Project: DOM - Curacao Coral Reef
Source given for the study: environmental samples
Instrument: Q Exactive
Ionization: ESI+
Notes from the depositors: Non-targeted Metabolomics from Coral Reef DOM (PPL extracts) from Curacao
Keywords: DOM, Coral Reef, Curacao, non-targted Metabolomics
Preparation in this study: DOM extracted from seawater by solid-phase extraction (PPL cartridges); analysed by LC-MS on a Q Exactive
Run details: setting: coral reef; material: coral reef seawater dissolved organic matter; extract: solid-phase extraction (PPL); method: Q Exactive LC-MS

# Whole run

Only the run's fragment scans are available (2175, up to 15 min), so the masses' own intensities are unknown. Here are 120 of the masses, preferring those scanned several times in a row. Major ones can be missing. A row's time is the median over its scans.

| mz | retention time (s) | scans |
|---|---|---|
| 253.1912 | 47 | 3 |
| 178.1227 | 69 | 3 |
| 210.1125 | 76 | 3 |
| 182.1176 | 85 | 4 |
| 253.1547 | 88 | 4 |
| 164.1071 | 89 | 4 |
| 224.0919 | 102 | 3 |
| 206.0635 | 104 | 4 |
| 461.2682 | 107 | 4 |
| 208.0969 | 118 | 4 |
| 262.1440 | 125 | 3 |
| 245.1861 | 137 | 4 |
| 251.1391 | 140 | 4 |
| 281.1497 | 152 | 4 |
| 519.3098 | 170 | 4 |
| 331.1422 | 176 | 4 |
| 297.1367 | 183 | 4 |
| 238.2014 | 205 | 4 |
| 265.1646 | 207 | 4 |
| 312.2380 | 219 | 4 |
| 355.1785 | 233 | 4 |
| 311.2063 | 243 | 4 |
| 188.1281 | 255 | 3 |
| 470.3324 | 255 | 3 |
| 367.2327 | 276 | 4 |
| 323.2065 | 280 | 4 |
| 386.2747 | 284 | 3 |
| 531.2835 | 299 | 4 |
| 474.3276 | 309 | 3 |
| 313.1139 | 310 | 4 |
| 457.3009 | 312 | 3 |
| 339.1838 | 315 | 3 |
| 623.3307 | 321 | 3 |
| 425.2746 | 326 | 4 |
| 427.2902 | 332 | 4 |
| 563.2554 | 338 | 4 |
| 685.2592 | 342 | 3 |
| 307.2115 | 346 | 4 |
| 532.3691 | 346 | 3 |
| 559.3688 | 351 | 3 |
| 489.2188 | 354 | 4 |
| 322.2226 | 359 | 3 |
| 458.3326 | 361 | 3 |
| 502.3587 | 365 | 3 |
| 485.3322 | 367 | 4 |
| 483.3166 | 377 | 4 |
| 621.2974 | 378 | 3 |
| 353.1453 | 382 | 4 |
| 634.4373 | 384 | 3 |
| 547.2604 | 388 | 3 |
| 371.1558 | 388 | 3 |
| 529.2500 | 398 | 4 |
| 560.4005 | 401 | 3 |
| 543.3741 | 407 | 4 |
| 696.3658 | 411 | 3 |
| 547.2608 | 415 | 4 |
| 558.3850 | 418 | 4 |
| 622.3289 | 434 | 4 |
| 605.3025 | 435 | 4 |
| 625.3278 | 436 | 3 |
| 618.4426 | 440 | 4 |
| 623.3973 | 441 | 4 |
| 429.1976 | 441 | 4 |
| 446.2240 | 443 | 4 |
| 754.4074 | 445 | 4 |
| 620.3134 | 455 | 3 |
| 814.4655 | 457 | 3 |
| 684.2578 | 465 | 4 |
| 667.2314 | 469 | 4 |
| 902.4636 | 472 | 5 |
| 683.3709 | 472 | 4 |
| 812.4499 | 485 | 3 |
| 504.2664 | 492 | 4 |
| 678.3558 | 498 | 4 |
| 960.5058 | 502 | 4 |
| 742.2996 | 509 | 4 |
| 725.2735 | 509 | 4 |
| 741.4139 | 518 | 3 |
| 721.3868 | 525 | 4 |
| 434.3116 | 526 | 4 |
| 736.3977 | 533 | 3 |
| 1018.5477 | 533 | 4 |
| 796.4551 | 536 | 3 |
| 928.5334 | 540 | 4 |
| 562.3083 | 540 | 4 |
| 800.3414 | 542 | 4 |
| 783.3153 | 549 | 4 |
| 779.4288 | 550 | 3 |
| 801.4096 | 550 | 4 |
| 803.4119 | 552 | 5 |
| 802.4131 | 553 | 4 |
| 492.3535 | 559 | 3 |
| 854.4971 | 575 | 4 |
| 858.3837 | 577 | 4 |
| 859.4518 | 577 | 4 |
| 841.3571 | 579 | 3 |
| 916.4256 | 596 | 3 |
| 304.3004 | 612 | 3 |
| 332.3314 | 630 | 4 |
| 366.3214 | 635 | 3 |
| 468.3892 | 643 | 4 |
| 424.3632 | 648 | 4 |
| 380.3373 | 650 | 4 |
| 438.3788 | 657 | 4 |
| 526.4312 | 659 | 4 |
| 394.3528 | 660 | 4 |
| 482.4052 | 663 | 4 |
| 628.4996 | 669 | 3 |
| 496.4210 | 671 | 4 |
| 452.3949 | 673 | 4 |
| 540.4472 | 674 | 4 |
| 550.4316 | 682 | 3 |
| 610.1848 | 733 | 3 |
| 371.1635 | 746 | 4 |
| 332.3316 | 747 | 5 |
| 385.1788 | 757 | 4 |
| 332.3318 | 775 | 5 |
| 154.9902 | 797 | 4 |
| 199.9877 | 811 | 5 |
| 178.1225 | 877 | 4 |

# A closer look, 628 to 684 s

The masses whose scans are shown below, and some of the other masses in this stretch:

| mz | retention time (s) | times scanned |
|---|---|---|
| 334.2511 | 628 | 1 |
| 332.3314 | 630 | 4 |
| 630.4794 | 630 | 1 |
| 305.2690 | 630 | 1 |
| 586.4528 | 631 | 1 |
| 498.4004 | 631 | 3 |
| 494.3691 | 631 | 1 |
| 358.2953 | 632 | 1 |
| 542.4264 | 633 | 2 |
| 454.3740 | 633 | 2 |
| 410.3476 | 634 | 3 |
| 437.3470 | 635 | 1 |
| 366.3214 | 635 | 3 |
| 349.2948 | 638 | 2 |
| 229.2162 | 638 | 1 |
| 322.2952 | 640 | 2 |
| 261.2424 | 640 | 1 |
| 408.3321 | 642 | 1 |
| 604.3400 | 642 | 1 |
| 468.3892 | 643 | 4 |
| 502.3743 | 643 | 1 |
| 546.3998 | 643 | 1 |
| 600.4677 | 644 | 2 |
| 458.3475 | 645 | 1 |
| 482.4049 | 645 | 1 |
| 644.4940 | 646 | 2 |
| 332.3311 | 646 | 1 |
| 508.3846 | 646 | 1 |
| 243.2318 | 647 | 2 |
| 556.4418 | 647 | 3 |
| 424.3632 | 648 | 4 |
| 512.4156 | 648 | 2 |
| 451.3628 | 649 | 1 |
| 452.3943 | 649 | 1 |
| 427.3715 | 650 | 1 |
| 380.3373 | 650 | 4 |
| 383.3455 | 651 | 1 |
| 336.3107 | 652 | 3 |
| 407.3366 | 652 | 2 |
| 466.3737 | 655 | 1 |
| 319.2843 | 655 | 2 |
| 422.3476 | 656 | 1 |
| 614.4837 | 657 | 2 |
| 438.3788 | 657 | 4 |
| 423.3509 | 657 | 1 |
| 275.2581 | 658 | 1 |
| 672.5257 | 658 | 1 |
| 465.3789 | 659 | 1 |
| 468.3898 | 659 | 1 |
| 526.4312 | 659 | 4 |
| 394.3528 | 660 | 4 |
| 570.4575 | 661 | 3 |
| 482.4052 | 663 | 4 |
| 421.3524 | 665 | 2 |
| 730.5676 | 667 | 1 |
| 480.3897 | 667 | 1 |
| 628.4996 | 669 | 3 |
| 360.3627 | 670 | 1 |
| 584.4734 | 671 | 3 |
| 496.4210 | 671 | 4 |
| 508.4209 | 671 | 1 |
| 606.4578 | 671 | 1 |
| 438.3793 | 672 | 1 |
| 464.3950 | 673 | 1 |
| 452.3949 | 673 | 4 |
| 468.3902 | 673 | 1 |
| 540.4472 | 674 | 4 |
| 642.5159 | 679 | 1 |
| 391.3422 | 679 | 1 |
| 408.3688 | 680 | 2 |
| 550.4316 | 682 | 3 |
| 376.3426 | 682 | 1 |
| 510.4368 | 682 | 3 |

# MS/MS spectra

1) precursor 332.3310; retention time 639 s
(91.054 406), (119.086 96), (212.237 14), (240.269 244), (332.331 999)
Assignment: [M]+ of C23H42N: Benzyl-dimethyl-tetradecylammonium, CCCCCCCCCCCCCC[N+](C)(C)Cc1ccccc1, or an isomer much like it. Estimated probability 0.97. Likely class: Benzene and substituted derivatives.
Chance of each structure for C23H42N [M]+:
Benzyl-dimethyl-tetradecylammonium, CCCCCCCCCCCCCC[N+](C)(C)Cc1ccccc1 0.49
not listed 0.51
Peak assignments:
91.054 C7H7+
119.086 C9H11+
240.269 C16H34N+ (loss of C7H8)
332.331 precursor

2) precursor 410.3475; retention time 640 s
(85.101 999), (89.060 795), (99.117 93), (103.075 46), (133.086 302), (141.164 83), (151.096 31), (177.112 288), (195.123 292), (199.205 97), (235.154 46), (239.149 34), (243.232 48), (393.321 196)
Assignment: Likely formula C21H44O6 ([M+NH4]+, ion C21H48NO6+). Estimated probability 0.99. Likely class: Organooxygen compounds.
Chance of each structure for C21H44O6 [M+NH4]+:
2-[2-[2-[2-(2-undecoxyethoxy)ethoxy]ethoxy]ethoxy]ethanol, CCCCCCCCCCCOCCOCCOCCOCCOCCO 0.11
CCCCCCCCCCOCC(C)OCCOCCOCCOCCO (in silico) 0.06
CCCCCCCCCCOCCCOCCOCCOCCOCCO (in silico) 0.05
not listed 0.78
Peak assignments:
85.101 C6H13+
99.117 C7H15+
103.075 C5H11O2+
141.164 C10H21+
195.123 C8H19O5+
199.205 C13H27O+
393.321 C21H45O6+ (loss of NH3)

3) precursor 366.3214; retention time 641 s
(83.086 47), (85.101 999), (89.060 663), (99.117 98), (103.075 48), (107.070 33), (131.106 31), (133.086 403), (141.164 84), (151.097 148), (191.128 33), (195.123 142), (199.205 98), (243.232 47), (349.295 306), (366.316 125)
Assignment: Likely formula C19H40O5 ([M+NH4]+, ion C19H44NO5+). Estimated probability 0.99. Likely class: Organooxygen compounds.
Peak assignments:
83.086 C6H11+
85.101 C6H13+
99.117 C7H15+
103.075 C5H11O2+
141.164 C10H21+
151.097 C6H15O4+
195.123 C8H19O5+
199.205 C13H27O+
349.295 C19H41O5+ (loss of NH3)

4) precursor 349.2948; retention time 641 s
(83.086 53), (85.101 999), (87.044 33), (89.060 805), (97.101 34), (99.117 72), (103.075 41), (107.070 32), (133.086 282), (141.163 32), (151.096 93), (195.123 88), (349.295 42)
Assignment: Appears at about the same time as scan 3, and the two masses fit one molecule, C19H40O5, as [M+NH4]+ there and [M+H]+ here. The ion is then C19H41O5+.
Peak assignments:
83.086 C6H11+
85.101 C6H13+
99.117 C7H15+
103.075 C5H11O2+
151.096 C6H15O4+
195.123 C8H19O5+
349.295 precursor

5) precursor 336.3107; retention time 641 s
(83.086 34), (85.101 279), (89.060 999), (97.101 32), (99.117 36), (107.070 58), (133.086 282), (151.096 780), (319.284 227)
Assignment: [M+NH4]+ of C18H38O4; probably Triethylene Glycol Monododecyl Ether, CCCCCCCCCCCCOCCOCCOCCO or a near isomer. Estimated probability 0.72. Likely class: Organooxygen compounds.
Peak assignments:
85.101 C6H13+
107.070 C4H11O3+
151.096 C6H15O4+
319.284 C18H39O4+ (loss of NH3)

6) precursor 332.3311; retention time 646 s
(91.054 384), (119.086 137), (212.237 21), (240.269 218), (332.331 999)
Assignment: [M]+ of C23H42N: Benzyl-dimethyl-tetradecylammonium, CCCCCCCCCCCCCC[N+](C)(C)Cc1ccccc1, or an isomer much like it. Estimated probability 0.96. Likely class: Benzene and substituted derivatives.
Chance of each structure for C23H42N [M]+:
Benzyl-dimethyl-tetradecylammonium, CCCCCCCCCCCCCC[N+](C)(C)Cc1ccccc1 0.48
not listed 0.52
Peak assignments:
91.054 C7H7+
119.086 C9H11+
212.237 C14H30N+
240.269 C16H34N+ (loss of C7H8)
332.331 precursor

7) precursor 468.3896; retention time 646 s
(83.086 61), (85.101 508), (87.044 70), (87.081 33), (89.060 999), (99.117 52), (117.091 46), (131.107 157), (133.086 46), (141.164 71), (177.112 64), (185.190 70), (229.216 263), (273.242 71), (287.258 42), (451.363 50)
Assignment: Likely formula C24H50O7 ([M+NH4]+, ion C24H54NO7+). Estimated probability 0.99.
Peak assignments:
83.086 C6H11+
85.101 C6H13+
87.044 C4H7O2+
99.117 C7H15+
117.091 C6H13O2+
131.107 C7H15O2+
141.164 C10H21+
185.190 C12H25O+
229.216 C14H29O2+
451.363 C24H51O7+ (loss of NH3)

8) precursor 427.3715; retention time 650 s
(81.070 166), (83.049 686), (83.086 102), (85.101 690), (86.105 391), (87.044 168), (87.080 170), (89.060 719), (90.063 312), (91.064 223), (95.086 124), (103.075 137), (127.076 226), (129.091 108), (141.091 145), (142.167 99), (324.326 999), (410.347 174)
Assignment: Small ions: 141.091 C8H13O2+, 129.091 C7H13O2+, 127.076 C7H11O2+, 103.075 C5H11O2+, 95.086 C7H11+, 89.060 C4H9O2+, 87.080 C5H11O+, 87.044 C4H7O2+, 85.101 C6H13+, 83.086 C6H11+, 83.049 C5H7O+, 81.070 C6H9+. Often a marker: 89.060 (polyethylene glycol unit); isomers are possible.

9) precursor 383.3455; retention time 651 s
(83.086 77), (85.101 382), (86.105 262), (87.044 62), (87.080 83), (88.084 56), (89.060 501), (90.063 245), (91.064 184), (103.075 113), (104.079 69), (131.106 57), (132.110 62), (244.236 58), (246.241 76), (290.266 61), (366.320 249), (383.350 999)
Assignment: Precursor loses NH3 to 366.320. Small ions: 131.106 C7H15O2+, 103.075 C5H11O2+, 89.060 C4H9O2+, 87.080 C5H11O+, 87.044 C4H7O2+, 85.101 C6H13+, 83.086 C6H11+. Often a marker: 89.060 (polyethylene glycol unit); isomers are possible.

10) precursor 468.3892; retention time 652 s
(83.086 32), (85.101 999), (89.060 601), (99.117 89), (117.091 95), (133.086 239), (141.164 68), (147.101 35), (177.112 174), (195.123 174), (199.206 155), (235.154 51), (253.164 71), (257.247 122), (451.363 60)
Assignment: Likely formula C24H50O7 ([M+NH4]+, ion C24H54NO7+). Estimated probability 0.99. Likely class: Organooxygen compounds.
Chance of each structure for C24H50O7 [M+NH4]+:
CCCCCCCCCCOCC(C)OCC(C)OCCOCCOCCOCCO (in silico) 0.15
not listed 0.85
Peak assignments:
85.101 C6H13+
99.117 C7H15+
117.091 C6H13O2+
141.164 C10H21+
195.123 C8H19O5+
199.206 C13H27O+
235.154 C11H23O5+
253.164 C11H25O6+
257.247 C16H33O2+
451.363 C24H51O7+ (loss of NH3)

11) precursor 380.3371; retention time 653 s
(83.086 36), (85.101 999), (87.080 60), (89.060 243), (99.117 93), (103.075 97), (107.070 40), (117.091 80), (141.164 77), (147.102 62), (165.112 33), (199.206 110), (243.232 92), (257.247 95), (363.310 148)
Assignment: Likely formula C20H42O5 ([M+NH4]+, ion C20H46NO5+). Estimated probability 0.96. Likely class: Organooxygen compounds.
Peak assignments:
85.101 C6H13+
87.080 C5H11O+
99.117 C7H15+
103.075 C5H11O2+
107.070 C4H11O3+
117.091 C6H13O2+
141.164 C10H21+
147.102 C7H15O3+
199.206 C13H27O+
363.310 C20H43O5+ (loss of NH3)

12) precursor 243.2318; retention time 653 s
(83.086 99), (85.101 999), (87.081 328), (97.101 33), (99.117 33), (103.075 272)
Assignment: The ion is C15H31O2+. Estimated probability 1.00.
Peak assignments:
83.086 C6H11+
85.101 C6H13+
87.081 C5H11O+
103.075 C5H11O2+

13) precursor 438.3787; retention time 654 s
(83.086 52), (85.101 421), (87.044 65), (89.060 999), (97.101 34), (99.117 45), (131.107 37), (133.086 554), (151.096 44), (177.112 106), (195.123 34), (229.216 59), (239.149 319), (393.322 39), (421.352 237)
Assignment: Likely formula C23H48O6 ([M+NH4]+, ion C23H52NO6+). Estimated probability 0.98. Likely class: Organooxygen compounds.
Peak assignments:
83.086 C6H11+
85.101 C6H13+
87.044 C4H7O2+
99.117 C7H15+
151.096 C6H15O4+
229.216 C14H29O2+
239.149 C10H23O6+
421.352 C23H49O6+ (loss of NH3)

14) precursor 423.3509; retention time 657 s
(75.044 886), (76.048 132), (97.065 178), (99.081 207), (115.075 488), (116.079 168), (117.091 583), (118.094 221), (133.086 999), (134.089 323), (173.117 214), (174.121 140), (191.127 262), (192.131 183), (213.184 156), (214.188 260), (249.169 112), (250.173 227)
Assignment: Likely formula C22H44O6 ([M+NH4]+, ion C22H48NO6+). What was isolated is the M+1 isotope of that ion. Estimated probability 0.77.

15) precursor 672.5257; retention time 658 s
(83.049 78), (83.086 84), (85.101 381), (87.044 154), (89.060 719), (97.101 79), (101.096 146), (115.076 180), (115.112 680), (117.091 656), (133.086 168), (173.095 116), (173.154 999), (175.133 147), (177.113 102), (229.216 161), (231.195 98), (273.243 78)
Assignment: Likely formula C34H70O11 ([M+NH4]+, ion C34H74NO11+). Estimated probability 0.87. Likely class: Organooxygen compounds. A better scan would help confirm this.
Chance of each structure for C34H70O11 [M+NH4]+:
CCCCOC(C)COC(C)COC(C)COC(C)COC(C)COC(C)COC(C)COC(C)COC(C)COC(C)CO 0.13
CCCCOCC(C)OCC(C)OCC(C)OCC(C)OCC(C)OCC(C)OCC(C)OCC(C)OCC(C)OCC(C)O (in silico) 0.10
not listed 0.77
Peak assignments:
83.049 C5H7O+
83.086 C6H11+
85.101 C6H13+
87.044 C4H7O2+
89.060 C4H9O2+
97.101 C7H13+
101.096 C6H13O+
115.076 C6H11O2+
115.112 C7H15O+
117.091 C6H13O2+
133.086 C6H13O3+
173.095 C12H13O+
173.154 C10H21O2+
175.133 C9H19O3+
177.113 C8H17O4+
229.216 C14H29O2+
231.195 C13H27O3+
273.243 C16H33O3+

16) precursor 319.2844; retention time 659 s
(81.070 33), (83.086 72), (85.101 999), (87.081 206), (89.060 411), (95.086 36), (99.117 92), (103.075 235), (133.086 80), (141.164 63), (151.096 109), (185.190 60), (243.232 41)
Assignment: This mass peaks at the same time as that of scan 5, and the two masses fit one molecule, C18H38O4, as [M+NH4]+ there and [M+H]+ here. That would make the ion C18H39O4+.
Chance of each structure for C18H38O4 [M+H]+:
Triethylene Glycol Monododecyl Ether, CCCCCCCCCCCCOCCOCCOCCO 0.18
2-[2-[2-(3-methylundecoxy)ethoxy]ethoxy]ethanol, CCCCCCCCC(C)CCOCCOCCOCCO 0.04
not listed 0.78
Peak assignments:
83.086 C6H11+
85.101 C6H13+
87.081 C5H11O+
99.117 C7H15+
103.075 C5H11O2+
141.164 C10H21+
151.096 C6H15O4+
185.190 C12H25O+
243.232 C15H31O2+ (loss of C3H8O2)

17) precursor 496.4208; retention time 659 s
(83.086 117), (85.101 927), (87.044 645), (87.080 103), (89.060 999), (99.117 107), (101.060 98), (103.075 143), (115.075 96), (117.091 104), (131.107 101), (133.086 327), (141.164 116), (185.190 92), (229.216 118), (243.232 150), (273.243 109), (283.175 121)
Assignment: Likely formula C26H54O7 ([M+NH4]+, ion C26H58NO7+). Estimated probability 0.95. Likely class: Organooxygen compounds.
Peak assignments:
83.086 C6H11+
85.101 C6H13+
87.044 C4H7O2+
87.080 C5H11O+
99.117 C7H15+
101.060 C5H9O2+
103.075 C5H11O2+
115.075 C6H11O2+
117.091 C6H13O2+
131.107 C7H15O2+
141.164 C10H21+
185.190 C12H25O+
229.216 C14H29O2+
243.232 C15H31O2+
283.175 C12H27O7+

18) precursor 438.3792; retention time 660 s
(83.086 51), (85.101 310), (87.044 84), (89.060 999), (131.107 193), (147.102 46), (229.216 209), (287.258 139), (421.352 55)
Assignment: Likely formula C23H48O6 ([M+NH4]+, ion C23H52NO6+). Estimated probability 0.96.
Peak assignments:
83.086 C6H11+
85.101 C6H13+
87.044 C4H7O2+
131.107 C7H15O2+
147.102 C7H15O3+
229.216 C14H29O2+
421.352 C23H49O6+ (loss of NH3)

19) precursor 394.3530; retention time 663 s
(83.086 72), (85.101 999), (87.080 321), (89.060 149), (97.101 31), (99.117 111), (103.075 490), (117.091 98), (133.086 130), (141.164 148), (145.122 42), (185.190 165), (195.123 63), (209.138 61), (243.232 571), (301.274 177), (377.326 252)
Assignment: Likely formula C21H44O5 ([M+NH4]+, ion C21H48NO5+). Estimated probability 0.96.
Chance of each structure for C21H44O5 [M+NH4]+:
CCCCCCCCCCOCCOCC(C)OCC(C)OCC(C)O (in silico) 0.10
not listed 0.90
Peak assignments:
83.086 C6H11+
85.101 C6H13+
87.080 C5H11O+
99.117 C7H15+
103.075 C5H11O2+
117.091 C6H13O2+
141.164 C10H21+
145.122 C8H17O2+
185.190 C12H25O+
195.123 C8H19O5+
209.138 C9H21O5+
301.274 C18H37O3+
377.326 C21H45O5+ (loss of NH3)

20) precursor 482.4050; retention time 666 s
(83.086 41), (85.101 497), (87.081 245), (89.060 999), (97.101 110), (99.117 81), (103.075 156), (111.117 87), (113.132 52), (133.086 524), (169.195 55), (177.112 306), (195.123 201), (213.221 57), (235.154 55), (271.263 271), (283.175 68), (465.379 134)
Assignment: Likely formula C25H52O7 ([M+NH4]+, ion C25H56NO7+). Estimated probability 0.96.
Peak assignments:
83.086 C6H11+
85.101 C6H13+
87.081 C5H11O+
97.101 C7H13+
99.117 C7H15+
103.075 C5H11O2+
111.117 C8H15+
113.132 C8H17+
169.195 C12H25+
195.123 C8H19O5+
213.221 C14H29O+
235.154 C11H23O5+
283.175 C12H27O7+
465.379 C25H53O7+ (loss of NH3)

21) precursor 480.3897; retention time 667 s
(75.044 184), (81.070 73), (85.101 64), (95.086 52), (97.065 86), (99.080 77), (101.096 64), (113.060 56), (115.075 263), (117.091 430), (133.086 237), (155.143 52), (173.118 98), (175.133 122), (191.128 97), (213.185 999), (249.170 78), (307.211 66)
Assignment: Likely formula C25H50O7 ([M+NH4]+, ion C25H54NO7+). Estimated probability 0.97.
Peak assignments:
75.044 C3H7O2+
81.070 C6H9+
85.101 C6H13+
95.086 C7H11+
97.065 C6H9O+
99.080 C6H11O+
101.096 C6H13O+
113.060 C6H9O2+
115.075 C6H11O2+
117.091 C6H13O2+
155.143 C10H19O+
173.118 C9H17O3+
175.133 C9H19O3+
191.128 C9H19O4+
213.185 C13H25O2+
249.170 C12H25O5+
307.211 C15H31O6+

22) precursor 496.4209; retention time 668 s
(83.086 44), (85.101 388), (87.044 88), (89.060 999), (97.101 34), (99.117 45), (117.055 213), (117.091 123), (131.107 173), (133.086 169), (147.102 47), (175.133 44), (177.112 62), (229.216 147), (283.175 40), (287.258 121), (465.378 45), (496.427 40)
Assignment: Likely formula C26H54O7 ([M+NH4]+, ion C26H58NO7+). Estimated probability 0.98.
Peak assignments:
83.086 C6H11+
85.101 C6H13+
87.044 C4H7O2+
99.117 C7H15+
117.055 C5H9O3+
117.091 C6H13O2+
131.107 C7H15O2+
147.102 C7H15O3+
175.133 C9H19O3+
229.216 C14H29O2+
465.378 C25H53O7+ (loss of CH5N)

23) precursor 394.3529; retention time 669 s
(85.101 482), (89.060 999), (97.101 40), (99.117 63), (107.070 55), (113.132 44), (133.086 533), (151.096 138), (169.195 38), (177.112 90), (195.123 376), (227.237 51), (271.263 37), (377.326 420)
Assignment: Likely formula C21H44O5 ([M+NH4]+, ion C21H48NO5+). Estimated probability 0.98. Likely class: Organooxygen compounds.
Chance of each structure for C21H44O5 [M+NH4]+:
2-[2-[2-(2-tridecoxyethoxy)ethoxy]ethoxy]ethanol, CCCCCCCCCCCCCOCCOCCOCCOCCO 0.27
CCCCCCCCCCCCOCCCOCCOCCOCCO (in silico) 0.04
not listed 0.69
Peak assignments:
85.101 C6H13+
99.117 C7H15+
107.070 C4H11O3+
113.132 C8H17+
151.096 C6H15O4+
195.123 C8H19O5+
377.326 C21H45O5+ (loss of NH3)

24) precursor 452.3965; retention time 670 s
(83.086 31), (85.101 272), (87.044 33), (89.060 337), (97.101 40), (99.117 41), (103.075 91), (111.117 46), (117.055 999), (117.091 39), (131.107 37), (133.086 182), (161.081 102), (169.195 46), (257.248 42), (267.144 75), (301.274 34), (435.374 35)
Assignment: Likely formula C24H50O6 ([M+NH4]+, ion C24H54NO6+). Estimated probability 0.93. Likely class: Organooxygen compounds.
Peak assignments:
85.101 C6H13+
97.101 C7H13+
99.117 C7H15+
103.075 C5H11O2+
111.117 C8H15+
117.055 C5H9O3+
161.081 C7H13O4+
169.195 C12H25+

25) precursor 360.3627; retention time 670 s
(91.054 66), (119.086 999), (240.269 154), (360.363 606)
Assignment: The ion is C25H46N+. Estimated probability 1.00. Likely class: Benzene and substituted derivatives.
Peak assignments:
91.054 C7H7+
119.086 C9H11+
240.269 C16H34N+
360.363 precursor

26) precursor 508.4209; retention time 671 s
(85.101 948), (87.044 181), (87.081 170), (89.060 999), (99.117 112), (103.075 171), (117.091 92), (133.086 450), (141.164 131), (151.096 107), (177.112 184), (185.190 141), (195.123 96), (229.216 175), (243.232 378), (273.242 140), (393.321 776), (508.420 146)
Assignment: Likely formula C27H54O7 ([M+NH4]+, ion C27H58NO7+). Estimated probability 0.96.
Peak assignments:
85.101 C6H13+
87.044 C4H7O2+
87.081 C5H11O+
99.117 C7H15+
103.075 C5H11O2+
117.091 C6H13O2+
141.164 C10H21+
151.096 C6H15O4+
185.190 C12H25O+
195.123 C8H19O5+
229.216 C14H29O2+
243.232 C15H31O2+
273.242 C16H33O3+
393.321 C21H45O6+
508.420 precursor

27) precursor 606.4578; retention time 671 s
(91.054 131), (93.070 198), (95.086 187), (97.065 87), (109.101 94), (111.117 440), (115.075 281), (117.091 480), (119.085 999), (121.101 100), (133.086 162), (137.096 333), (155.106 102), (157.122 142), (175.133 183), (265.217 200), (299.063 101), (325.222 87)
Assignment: The ion is C30H65NNaO9+. Another ion of the same compound would help confirm this. Estimated probability 0.93.
Peak assignments:
91.054 C7H7+
93.070 C7H9+
95.086 C7H11+
97.065 C6H9O+
109.101 C8H13+
111.117 C8H15+
115.075 C6H11O2+
117.091 C6H13O2+
119.085 C9H11+
121.101 C9H13+
133.086 C6H13O3+
137.096 C9H13O+
155.106 C9H15O2+
157.122 C9H17O2+
175.133 C9H19O3+
265.217 C17H29O2+
325.222 C15H33O7+

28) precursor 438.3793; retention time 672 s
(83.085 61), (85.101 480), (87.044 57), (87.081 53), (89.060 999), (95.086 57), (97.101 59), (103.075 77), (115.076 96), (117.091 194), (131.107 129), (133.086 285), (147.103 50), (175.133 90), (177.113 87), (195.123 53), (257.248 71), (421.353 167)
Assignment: Likely formula C23H48O6 ([M+NH4]+, ion C23H52NO6+). Estimated probability 0.95. Likely class: Organooxygen compounds.
Peak assignments:
83.085 C6H11+
85.101 C6H13+
87.044 C4H7O2+
87.081 C5H11O+
95.086 C7H11+
97.101 C7H13+
103.075 C5H11O2+
115.076 C6H11O2+
117.091 C6H13O2+
131.107 C7H15O2+
175.133 C9H19O3+
195.123 C8H19O5+
421.353 C23H49O6+ (loss of NH3)

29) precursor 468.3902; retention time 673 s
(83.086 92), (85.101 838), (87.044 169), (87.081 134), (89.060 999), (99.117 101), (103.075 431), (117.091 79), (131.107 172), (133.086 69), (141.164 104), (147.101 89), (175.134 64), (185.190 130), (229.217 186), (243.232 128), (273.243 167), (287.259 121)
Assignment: Likely formula C24H50O7 ([M+NH4]+, ion C24H54NO7+). Estimated probability 0.96. Likely class: Organooxygen compounds.
Peak assignments:
83.086 C6H11+
85.101 C6H13+
87.044 C4H7O2+
87.081 C5H11O+
99.117 C7H15+
103.075 C5H11O2+
117.091 C6H13O2+
131.107 C7H15O2+
141.164 C10H21+
147.101 C7H15O3+
175.134 C9H19O3+
185.190 C12H25O+
229.217 C14H29O2+
243.232 C15H31O2+

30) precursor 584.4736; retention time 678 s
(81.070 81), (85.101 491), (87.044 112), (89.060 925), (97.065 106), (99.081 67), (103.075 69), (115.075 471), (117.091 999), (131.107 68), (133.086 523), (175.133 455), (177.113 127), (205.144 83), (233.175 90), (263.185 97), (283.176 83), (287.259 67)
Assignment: Likely formula C30H62O9 ([M+NH4]+, ion C30H66NO9+). Estimated probability 1.00. Likely class: Organooxygen compounds.
Peak assignments:
81.070 C6H9+
85.101 C6H13+
87.044 C4H7O2+
89.060 C4H9O2+
97.065 C6H9O+
99.081 C6H11O+
103.075 C5H11O2+
115.075 C6H11O2+
117.091 C6H13O2+
131.107 C7H15O2+
133.086 C6H13O3+
175.133 C9H19O3+
177.113 C8H17O4+
205.144 C10H21O4+
233.175 C12H25O4+
263.185 C13H27O5+
283.176 C12H27O7+
287.259 C17H35O3+

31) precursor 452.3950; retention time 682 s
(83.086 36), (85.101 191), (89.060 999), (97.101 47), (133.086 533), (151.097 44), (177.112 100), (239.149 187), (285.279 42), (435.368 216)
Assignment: [M+NH4]+ of C24H50O6; a weak lead is CCCCCCCCCCCCCCOCCOCCOCCOCCOCCO or something close to it. Estimated probability 0.54.
Peak assignments:
85.101 C6H13+
97.101 C7H13+
151.097 C6H15O4+
239.149 C10H23O6+
435.368 C24H51O6+ (loss of NH3)

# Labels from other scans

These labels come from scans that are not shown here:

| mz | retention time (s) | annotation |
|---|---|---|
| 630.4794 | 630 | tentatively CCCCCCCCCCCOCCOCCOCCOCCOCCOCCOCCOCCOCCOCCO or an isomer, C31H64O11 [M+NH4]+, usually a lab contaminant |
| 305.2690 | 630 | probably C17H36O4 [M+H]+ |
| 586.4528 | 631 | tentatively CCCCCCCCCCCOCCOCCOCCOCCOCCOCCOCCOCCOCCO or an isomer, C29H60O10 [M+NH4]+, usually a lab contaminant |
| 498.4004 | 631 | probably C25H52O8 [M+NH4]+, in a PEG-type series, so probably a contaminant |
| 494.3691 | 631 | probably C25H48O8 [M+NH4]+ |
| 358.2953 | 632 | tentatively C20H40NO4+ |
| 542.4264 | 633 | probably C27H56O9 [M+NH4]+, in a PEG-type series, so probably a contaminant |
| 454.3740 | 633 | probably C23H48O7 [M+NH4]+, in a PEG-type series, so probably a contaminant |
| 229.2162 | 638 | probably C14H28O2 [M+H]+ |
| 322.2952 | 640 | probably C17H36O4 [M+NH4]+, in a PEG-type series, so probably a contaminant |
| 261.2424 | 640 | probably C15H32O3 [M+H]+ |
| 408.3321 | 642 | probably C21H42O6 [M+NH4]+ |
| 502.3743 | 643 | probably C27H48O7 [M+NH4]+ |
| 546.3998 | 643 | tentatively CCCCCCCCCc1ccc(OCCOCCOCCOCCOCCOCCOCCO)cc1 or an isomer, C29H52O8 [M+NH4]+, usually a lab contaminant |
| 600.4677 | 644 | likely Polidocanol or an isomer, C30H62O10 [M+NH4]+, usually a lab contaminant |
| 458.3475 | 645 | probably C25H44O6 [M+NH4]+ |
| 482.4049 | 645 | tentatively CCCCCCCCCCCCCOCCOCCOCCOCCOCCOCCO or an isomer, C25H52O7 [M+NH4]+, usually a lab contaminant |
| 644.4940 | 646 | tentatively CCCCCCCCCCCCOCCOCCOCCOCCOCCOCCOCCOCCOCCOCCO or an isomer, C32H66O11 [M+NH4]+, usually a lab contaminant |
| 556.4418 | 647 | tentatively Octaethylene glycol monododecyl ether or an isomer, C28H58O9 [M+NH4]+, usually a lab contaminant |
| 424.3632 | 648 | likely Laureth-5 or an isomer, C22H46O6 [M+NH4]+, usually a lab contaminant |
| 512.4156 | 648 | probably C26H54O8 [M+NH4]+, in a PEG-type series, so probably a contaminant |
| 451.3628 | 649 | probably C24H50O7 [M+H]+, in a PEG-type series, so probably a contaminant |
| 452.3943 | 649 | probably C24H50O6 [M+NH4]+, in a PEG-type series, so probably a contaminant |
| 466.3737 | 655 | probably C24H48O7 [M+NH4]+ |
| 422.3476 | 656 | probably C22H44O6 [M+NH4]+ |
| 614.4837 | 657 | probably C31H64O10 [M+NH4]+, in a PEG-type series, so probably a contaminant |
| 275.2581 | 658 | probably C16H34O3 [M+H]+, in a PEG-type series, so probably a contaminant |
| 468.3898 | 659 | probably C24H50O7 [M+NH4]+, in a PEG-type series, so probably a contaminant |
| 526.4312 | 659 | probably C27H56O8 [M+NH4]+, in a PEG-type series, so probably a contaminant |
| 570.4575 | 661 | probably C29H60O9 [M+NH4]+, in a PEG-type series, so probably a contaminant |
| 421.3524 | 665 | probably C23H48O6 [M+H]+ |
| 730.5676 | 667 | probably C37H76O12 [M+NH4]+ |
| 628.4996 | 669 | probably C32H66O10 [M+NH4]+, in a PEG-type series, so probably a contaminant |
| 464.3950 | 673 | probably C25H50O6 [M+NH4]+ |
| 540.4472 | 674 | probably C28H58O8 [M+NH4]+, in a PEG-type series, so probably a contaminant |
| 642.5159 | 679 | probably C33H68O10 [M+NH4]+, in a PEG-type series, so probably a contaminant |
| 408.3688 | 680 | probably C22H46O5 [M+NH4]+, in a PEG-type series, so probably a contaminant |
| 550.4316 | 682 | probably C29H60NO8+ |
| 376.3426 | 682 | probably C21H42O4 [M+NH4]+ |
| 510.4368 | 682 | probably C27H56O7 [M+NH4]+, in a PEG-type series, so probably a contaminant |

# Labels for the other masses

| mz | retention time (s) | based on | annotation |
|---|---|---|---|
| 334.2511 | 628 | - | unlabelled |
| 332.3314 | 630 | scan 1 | Benzyl-dimethyl-tetradecylammonium or an isomer, C23H42N [M]+, usually a lab contaminant |
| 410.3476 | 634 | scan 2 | probably C21H44O6 [M+NH4]+, in a PEG-type series, so probably a contaminant |
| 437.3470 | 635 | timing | probably [M+H]+ of the molecule that gives 454.3740 (C23H48O7), in a PEG-type series, so probably a contaminant |
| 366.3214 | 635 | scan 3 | probably C19H40O5 [M+NH4]+, in a PEG-type series, so probably a contaminant |
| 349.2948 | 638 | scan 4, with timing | probably [M+H]+ of the molecule that gives 366.3214 (C19H40O5), in a PEG-type series, so probably a contaminant |
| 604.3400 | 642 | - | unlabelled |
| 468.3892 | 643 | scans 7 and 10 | probably C24H50O7 [M+NH4]+, in a PEG-type series, so probably a contaminant |
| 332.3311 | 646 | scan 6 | Benzyl-dimethyl-tetradecylammonium or an isomer, C23H42N [M]+, usually a lab contaminant |
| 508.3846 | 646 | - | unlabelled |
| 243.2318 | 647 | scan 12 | C15H31O2+ |
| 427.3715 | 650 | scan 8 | unlabelled |
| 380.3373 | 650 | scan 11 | probably C20H42O5 [M+NH4]+, in a PEG-type series, so probably a contaminant |
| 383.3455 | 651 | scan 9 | unlabelled |
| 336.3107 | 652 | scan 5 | likely Triethylene Glycol Monododecyl Ether or an isomer, C18H38O4 [M+NH4]+, usually a lab contaminant |
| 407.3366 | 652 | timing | probably [M+H]+ of the molecule that gives 424.3632 (likely Laureth-5 or an isomer), usually a lab contaminant |
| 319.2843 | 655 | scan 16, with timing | probably [M+H]+ of the molecule that gives 336.3107 (likely Triethylene Glycol Monododecyl Ether or an isomer), usually a lab contaminant |
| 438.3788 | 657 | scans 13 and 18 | probably C23H48O6 [M+NH4]+, in a PEG-type series, so probably a contaminant |
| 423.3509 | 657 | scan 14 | perhaps an isotope peak of C22H48NO6+ |
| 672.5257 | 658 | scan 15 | probably C34H70O11 [M+NH4]+, in a PEG-type series, so probably a contaminant |
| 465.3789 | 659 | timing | probably [M+H]+ of the molecule that gives 482.4052 (C25H52O7), in a PEG-type series, so probably a contaminant |
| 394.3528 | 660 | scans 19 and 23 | probably C21H44O5 [M+NH4]+, in a PEG-type series, so probably a contaminant |
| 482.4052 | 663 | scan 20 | probably C25H52O7 [M+NH4]+, in a PEG-type series, so probably a contaminant |
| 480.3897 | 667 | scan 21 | probably C25H50O7 [M+NH4]+ |
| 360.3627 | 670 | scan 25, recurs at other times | C25H46N+ (perhaps background, or a peak's tail) |
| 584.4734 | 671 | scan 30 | probably C30H62O9 [M+NH4]+, in a PEG-type series, so probably a contaminant |
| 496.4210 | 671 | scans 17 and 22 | probably C26H54O7 [M+NH4]+, in a PEG-type series, so probably a contaminant |
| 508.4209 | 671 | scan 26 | probably C27H54O7 [M+NH4]+ |
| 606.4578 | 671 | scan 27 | probably C30H65NNaO9+ |
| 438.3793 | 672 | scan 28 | probably C23H48O6 [M+NH4]+, in a PEG-type series, so probably a contaminant |
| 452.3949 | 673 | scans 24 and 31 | tentatively CCCCCCCCCCCCCCOCCOCCOCCOCCOCCO or an isomer, C24H50O6 [M+NH4]+, usually a lab contaminant |
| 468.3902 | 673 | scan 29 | probably C24H50O7 [M+NH4]+, in a PEG-type series, so probably a contaminant |
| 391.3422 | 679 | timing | probably [M+H]+ of the molecule that gives 408.3688 (C22H46O5), in a PEG-type series, so probably a contaminant |

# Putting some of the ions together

- At 633 s, 2 masses probably come from one molecule, C23H48O7, in a PEG-type series, so probably a contaminant: 454.3740 [M+NH4]+ and 437.3470 [M+H]+.
- At 635 s, 2 masses probably come from one molecule, C19H40O5, in a PEG-type series, so probably a contaminant: 366.3214 [M+NH4]+ and 349.2948 [M+H]+.
- At 648 s, 2 masses probably come from one molecule, likely Laureth-5 or an isomer (C22H46O6), usually a lab contaminant: 424.3632 [M+NH4]+ and 407.3366 [M+H]+.
- At 652 s, 2 masses probably come from one molecule, likely Triethylene Glycol Monododecyl Ether or an isomer (C18H38O4), usually a lab contaminant: 336.3107 [M+NH4]+ and 319.2843 [M+H]+.
- At 663 s, 2 masses probably come from one molecule, C25H52O7, in a PEG-type series, so probably a contaminant: 482.4052 [M+NH4]+ and 465.3789 [M+H]+.
- At 680 s, 2 masses probably come from one molecule, C22H46O5, in a PEG-type series, so probably a contaminant: 408.3688 [M+NH4]+ and 391.3422 [M+H]+.